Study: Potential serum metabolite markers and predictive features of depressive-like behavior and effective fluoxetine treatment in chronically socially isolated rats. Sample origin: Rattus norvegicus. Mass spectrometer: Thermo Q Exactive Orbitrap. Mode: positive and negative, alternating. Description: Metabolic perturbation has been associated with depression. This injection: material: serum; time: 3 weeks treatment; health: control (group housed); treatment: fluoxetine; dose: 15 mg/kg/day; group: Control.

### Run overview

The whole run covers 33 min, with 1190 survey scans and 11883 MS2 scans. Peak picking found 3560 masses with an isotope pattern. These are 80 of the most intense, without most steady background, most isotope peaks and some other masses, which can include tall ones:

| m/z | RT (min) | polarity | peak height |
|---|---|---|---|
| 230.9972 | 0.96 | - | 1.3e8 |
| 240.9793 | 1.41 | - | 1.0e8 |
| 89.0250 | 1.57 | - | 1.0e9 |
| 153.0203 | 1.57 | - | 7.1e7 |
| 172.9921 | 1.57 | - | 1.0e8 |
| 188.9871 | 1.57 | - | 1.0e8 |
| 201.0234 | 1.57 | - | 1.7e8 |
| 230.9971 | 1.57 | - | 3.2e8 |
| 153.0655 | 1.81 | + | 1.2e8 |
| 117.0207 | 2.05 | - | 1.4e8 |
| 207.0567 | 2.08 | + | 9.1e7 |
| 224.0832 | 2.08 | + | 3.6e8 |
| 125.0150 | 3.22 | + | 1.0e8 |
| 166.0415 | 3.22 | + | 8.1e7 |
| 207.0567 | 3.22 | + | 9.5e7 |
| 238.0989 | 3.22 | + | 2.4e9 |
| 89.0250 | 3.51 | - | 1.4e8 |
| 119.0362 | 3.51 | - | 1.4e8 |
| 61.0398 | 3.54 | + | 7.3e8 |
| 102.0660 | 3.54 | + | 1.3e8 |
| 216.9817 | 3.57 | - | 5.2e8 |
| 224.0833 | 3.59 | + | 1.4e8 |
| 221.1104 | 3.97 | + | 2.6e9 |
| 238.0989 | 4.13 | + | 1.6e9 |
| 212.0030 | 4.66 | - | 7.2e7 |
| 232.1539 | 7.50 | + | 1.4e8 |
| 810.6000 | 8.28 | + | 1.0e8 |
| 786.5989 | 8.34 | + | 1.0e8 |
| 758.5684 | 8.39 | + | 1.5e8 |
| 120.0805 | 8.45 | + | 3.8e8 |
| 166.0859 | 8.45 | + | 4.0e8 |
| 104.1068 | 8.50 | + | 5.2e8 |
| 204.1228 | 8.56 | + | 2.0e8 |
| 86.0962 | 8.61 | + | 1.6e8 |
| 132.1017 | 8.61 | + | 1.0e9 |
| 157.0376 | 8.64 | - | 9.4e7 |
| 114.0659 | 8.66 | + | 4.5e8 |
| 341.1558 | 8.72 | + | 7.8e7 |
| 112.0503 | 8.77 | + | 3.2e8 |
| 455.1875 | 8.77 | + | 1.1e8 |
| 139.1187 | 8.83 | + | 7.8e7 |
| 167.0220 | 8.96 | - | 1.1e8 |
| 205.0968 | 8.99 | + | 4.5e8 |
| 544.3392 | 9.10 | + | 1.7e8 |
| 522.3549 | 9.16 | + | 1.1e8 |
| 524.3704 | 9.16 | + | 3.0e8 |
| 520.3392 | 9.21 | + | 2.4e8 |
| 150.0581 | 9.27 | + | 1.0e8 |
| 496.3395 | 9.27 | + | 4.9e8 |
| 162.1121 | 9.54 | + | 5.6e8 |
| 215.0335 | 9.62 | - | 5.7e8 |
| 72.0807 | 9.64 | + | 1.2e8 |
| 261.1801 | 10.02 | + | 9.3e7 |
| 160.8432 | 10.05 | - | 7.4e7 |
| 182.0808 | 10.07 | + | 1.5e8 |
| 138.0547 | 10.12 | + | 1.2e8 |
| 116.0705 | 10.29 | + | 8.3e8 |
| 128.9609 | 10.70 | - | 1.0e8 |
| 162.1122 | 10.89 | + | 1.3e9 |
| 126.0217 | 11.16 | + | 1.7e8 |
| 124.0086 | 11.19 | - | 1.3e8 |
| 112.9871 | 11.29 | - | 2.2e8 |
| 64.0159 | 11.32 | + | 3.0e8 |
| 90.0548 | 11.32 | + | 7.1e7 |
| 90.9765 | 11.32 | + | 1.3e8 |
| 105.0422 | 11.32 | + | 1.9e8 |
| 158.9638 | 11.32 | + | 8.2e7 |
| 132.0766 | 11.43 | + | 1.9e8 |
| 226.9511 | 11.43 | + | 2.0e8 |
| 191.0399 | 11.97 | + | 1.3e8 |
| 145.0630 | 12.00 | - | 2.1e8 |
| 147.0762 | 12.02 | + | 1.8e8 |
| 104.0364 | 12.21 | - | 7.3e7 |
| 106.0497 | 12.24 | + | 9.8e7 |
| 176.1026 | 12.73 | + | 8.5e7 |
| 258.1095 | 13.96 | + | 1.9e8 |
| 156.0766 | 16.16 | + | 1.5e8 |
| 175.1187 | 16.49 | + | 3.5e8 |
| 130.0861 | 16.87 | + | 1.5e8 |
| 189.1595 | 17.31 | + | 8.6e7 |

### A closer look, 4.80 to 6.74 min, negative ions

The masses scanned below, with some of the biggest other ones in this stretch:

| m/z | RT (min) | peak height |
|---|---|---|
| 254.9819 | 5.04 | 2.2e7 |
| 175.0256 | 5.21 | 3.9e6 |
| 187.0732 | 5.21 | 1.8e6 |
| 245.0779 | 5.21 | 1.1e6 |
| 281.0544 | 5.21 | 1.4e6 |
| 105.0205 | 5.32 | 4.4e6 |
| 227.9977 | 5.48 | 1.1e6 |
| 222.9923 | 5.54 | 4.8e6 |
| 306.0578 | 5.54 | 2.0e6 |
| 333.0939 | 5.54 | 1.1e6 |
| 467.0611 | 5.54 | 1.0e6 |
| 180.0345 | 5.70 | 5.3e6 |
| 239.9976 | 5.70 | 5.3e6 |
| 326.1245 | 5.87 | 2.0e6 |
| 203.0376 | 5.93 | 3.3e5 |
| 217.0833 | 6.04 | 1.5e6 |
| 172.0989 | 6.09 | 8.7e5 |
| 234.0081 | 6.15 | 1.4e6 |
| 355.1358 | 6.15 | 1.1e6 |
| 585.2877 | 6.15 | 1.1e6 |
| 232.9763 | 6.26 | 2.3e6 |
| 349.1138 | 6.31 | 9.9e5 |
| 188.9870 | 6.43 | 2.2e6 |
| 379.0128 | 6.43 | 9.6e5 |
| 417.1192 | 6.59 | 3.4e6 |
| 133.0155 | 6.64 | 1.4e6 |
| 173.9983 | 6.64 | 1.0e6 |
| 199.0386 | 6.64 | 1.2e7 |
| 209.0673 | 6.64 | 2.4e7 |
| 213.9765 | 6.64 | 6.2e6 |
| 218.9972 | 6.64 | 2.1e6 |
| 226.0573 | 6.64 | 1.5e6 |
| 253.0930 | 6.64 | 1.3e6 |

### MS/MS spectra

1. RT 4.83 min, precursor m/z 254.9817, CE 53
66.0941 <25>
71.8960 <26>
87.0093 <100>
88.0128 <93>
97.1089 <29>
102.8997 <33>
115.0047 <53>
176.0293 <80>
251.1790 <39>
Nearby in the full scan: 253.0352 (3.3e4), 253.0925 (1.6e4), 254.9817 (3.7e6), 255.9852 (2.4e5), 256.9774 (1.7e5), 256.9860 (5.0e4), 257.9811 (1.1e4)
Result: The ion is C6H7O9S-. A better scan would help confirm this. Some main peaks are unassigned, so the spectrum may be mixed.

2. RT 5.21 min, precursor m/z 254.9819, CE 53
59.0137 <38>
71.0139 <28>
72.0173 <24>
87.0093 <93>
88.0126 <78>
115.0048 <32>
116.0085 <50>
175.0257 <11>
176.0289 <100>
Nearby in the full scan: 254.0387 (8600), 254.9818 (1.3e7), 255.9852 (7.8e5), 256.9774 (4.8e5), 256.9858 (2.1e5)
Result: Tentative composition C6H7O9S-. Some main peaks are unassigned, so the spectrum may be mixed.

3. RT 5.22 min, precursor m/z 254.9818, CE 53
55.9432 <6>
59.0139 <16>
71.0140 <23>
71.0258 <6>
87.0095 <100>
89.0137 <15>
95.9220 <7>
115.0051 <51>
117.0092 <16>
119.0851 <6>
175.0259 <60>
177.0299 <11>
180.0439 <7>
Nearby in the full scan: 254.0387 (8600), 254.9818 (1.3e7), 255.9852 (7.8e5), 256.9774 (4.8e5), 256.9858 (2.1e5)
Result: Losses from the precursor: SO3 to 175.0259.

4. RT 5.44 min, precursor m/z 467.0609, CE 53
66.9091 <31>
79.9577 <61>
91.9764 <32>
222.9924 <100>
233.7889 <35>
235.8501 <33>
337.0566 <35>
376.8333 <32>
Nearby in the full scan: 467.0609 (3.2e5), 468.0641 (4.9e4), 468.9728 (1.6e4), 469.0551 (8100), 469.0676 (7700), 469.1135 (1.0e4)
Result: Reads as inorganic or metal-containing ion. Confidence 0.65.

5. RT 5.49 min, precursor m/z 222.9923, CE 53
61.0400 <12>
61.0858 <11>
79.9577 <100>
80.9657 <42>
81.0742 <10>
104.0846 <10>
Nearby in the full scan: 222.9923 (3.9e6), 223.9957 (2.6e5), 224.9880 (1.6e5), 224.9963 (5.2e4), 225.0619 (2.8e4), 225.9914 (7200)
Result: Tentative composition C6H7O7S-. A better scan would help confirm this. Confidence 0.68.
Fragment ions:
- 80.9657 HO3S- loss of C6H6O4

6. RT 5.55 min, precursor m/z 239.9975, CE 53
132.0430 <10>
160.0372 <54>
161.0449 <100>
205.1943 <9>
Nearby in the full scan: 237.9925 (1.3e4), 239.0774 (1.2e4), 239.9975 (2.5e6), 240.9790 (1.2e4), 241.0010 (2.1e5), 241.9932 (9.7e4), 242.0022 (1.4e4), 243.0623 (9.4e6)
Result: Tentative composition C9H6NO5S-. A better scan would help confirm this. Some main peaks are unassigned, so the spectrum may be mixed.

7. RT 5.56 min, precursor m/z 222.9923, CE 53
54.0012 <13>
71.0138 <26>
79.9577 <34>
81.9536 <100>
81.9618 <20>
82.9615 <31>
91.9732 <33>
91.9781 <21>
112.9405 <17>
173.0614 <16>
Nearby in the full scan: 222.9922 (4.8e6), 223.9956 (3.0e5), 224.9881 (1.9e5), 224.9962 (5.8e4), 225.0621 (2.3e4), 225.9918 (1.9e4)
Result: Reads as inorganic or metal-containing ion. Confidence 0.80.

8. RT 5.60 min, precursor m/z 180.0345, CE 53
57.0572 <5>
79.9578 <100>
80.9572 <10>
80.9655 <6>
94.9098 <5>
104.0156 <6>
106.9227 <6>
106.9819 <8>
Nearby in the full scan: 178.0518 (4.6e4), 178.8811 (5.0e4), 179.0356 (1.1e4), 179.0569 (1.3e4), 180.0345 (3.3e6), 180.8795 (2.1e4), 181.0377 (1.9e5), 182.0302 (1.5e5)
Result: Ion C5H10NO4S-, likely [M-H]- of C5H11NO4S; structure open. Confidence 0.89.
Candidates for C5H11NO4S [M-H]-, with the chance of each:
- Acamprosate, CC(=O)NCCCS(=O)(=O)O (0.18)
- 2-(propanoylamino)ethanesulfonic acid, CCC(=O)NCCS(=O)(=O)O (0.10)
- 2-(2-oxopropylamino)ethanesulfonic acid, CC(=O)CNCCS(=O)(=O)O (0.05)
- something else (0.67)
Fragment ions:
- 106.9819 C2H3O3S- loss of C3H7NO
- 80.9655 HO3S- loss of C5H9NO

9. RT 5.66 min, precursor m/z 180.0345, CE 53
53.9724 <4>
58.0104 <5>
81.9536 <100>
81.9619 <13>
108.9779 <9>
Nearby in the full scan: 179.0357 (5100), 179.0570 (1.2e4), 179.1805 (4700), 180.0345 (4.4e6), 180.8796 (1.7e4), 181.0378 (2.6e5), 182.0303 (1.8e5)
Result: Reads as inorganic or metal-containing ion. Confidence 0.65.

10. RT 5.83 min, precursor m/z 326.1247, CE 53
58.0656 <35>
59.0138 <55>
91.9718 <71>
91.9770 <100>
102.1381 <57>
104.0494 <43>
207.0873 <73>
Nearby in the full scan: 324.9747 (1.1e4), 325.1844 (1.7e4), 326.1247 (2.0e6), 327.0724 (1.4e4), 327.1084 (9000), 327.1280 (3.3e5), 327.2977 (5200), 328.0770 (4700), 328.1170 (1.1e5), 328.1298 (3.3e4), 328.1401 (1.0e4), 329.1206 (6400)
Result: Tentative composition C15H20NO7-. A better scan would help confirm this. Some main peaks are unassigned, so the spectrum may be mixed.

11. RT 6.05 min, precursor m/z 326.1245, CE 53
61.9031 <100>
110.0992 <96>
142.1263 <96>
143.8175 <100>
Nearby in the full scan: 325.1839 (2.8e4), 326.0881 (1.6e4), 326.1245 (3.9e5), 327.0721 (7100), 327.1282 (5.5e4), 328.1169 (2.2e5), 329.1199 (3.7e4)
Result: Tentative composition C15H20NO7-. A better scan would help confirm this. Some main peaks are unassigned, so the spectrum may be mixed.

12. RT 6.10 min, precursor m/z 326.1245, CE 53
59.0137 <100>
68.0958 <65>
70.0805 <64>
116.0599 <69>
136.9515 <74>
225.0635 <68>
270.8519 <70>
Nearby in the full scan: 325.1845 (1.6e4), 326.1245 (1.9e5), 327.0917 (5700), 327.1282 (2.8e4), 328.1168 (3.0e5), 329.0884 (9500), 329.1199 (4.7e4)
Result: Tentative composition C15H20NO7-. A better scan would help confirm this. Some main peaks are unassigned, so the spectrum may be mixed.

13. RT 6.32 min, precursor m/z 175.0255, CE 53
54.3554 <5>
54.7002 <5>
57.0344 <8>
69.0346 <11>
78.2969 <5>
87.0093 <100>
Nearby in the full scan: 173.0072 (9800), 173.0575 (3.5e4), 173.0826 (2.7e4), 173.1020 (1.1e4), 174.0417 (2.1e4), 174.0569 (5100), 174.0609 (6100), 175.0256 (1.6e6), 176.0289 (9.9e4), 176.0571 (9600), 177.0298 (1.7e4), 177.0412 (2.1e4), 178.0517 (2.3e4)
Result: Tentative composition C6H7O6-. Confidence 0.71.
Fragment ions:
- 87.0093 C3H3O3- loss of C3H4O3
- 69.0346 C4H5O- loss of C2H2O5
- 57.0344 C3H5O- loss of C3H2O5

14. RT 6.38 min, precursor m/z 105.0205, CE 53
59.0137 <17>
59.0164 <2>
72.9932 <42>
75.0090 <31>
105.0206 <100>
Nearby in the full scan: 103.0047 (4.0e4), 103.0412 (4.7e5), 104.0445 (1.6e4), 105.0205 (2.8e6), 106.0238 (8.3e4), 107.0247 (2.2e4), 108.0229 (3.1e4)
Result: Unknown.

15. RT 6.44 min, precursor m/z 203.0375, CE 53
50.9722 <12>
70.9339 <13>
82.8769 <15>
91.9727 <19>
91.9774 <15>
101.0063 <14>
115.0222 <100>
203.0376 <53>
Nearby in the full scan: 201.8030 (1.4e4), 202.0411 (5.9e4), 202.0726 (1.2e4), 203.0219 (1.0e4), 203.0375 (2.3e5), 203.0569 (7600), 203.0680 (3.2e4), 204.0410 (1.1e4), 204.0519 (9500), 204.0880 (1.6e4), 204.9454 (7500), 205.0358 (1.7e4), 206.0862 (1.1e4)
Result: Tentative formulas, best first: C8H11O4S- 0.34.

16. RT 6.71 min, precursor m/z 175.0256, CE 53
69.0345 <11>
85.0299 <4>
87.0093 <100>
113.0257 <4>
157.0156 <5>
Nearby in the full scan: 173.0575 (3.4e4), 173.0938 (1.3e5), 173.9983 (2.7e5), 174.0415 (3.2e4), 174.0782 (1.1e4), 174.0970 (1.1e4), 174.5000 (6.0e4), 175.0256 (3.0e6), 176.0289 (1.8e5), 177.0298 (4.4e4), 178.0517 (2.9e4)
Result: The ion at 87.0093 would be the monomer if this is a proton-bound dimer.

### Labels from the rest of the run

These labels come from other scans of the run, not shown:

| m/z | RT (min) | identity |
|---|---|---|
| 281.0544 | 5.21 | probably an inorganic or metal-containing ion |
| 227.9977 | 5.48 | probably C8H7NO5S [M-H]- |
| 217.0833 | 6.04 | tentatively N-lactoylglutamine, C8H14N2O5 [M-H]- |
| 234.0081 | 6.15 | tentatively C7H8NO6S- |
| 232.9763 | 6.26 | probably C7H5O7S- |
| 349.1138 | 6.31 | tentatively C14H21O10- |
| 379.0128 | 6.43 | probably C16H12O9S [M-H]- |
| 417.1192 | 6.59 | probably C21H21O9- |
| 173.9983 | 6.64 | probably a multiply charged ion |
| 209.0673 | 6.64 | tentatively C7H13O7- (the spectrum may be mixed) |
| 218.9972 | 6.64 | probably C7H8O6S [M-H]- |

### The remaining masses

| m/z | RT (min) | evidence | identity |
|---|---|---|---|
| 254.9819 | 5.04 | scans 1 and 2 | probably C6H7O9S- (the spectrum may be mixed) |
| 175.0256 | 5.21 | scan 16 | not assigned |
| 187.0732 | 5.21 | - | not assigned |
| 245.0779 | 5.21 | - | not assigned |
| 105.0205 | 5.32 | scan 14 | not assigned |
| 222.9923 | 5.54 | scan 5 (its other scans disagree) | tentatively C6H7O7S- |
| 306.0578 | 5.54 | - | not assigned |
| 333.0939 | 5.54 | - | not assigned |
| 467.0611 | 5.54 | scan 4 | probably an inorganic or metal-containing ion |
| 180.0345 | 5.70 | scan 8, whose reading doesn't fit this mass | not assigned |
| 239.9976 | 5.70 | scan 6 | tentatively C9H6NO5S- (the spectrum may be mixed) |
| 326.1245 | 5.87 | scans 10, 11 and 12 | tentatively C15H20NO7- (the spectrum may be mixed) |
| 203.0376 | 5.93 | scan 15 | not assigned |
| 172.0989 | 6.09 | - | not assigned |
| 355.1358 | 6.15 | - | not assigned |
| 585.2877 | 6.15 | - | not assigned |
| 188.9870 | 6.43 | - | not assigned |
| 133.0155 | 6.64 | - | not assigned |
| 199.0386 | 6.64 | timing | probably [M+Cl]- of the molecule that gives 209.0673 (tentatively C6H12O5) |
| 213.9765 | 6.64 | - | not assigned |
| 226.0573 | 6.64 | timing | probably [M+NO3]- of the molecule that gives 209.0673 (tentatively C6H12O5) |
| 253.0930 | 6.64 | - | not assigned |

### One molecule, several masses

- At 6.64 min, 3 masses probably come from one molecule, C6H12O5: 209.0673 [M+HCOO]-, 199.0386 [M+Cl]- and 226.0573 [M+NO3]-.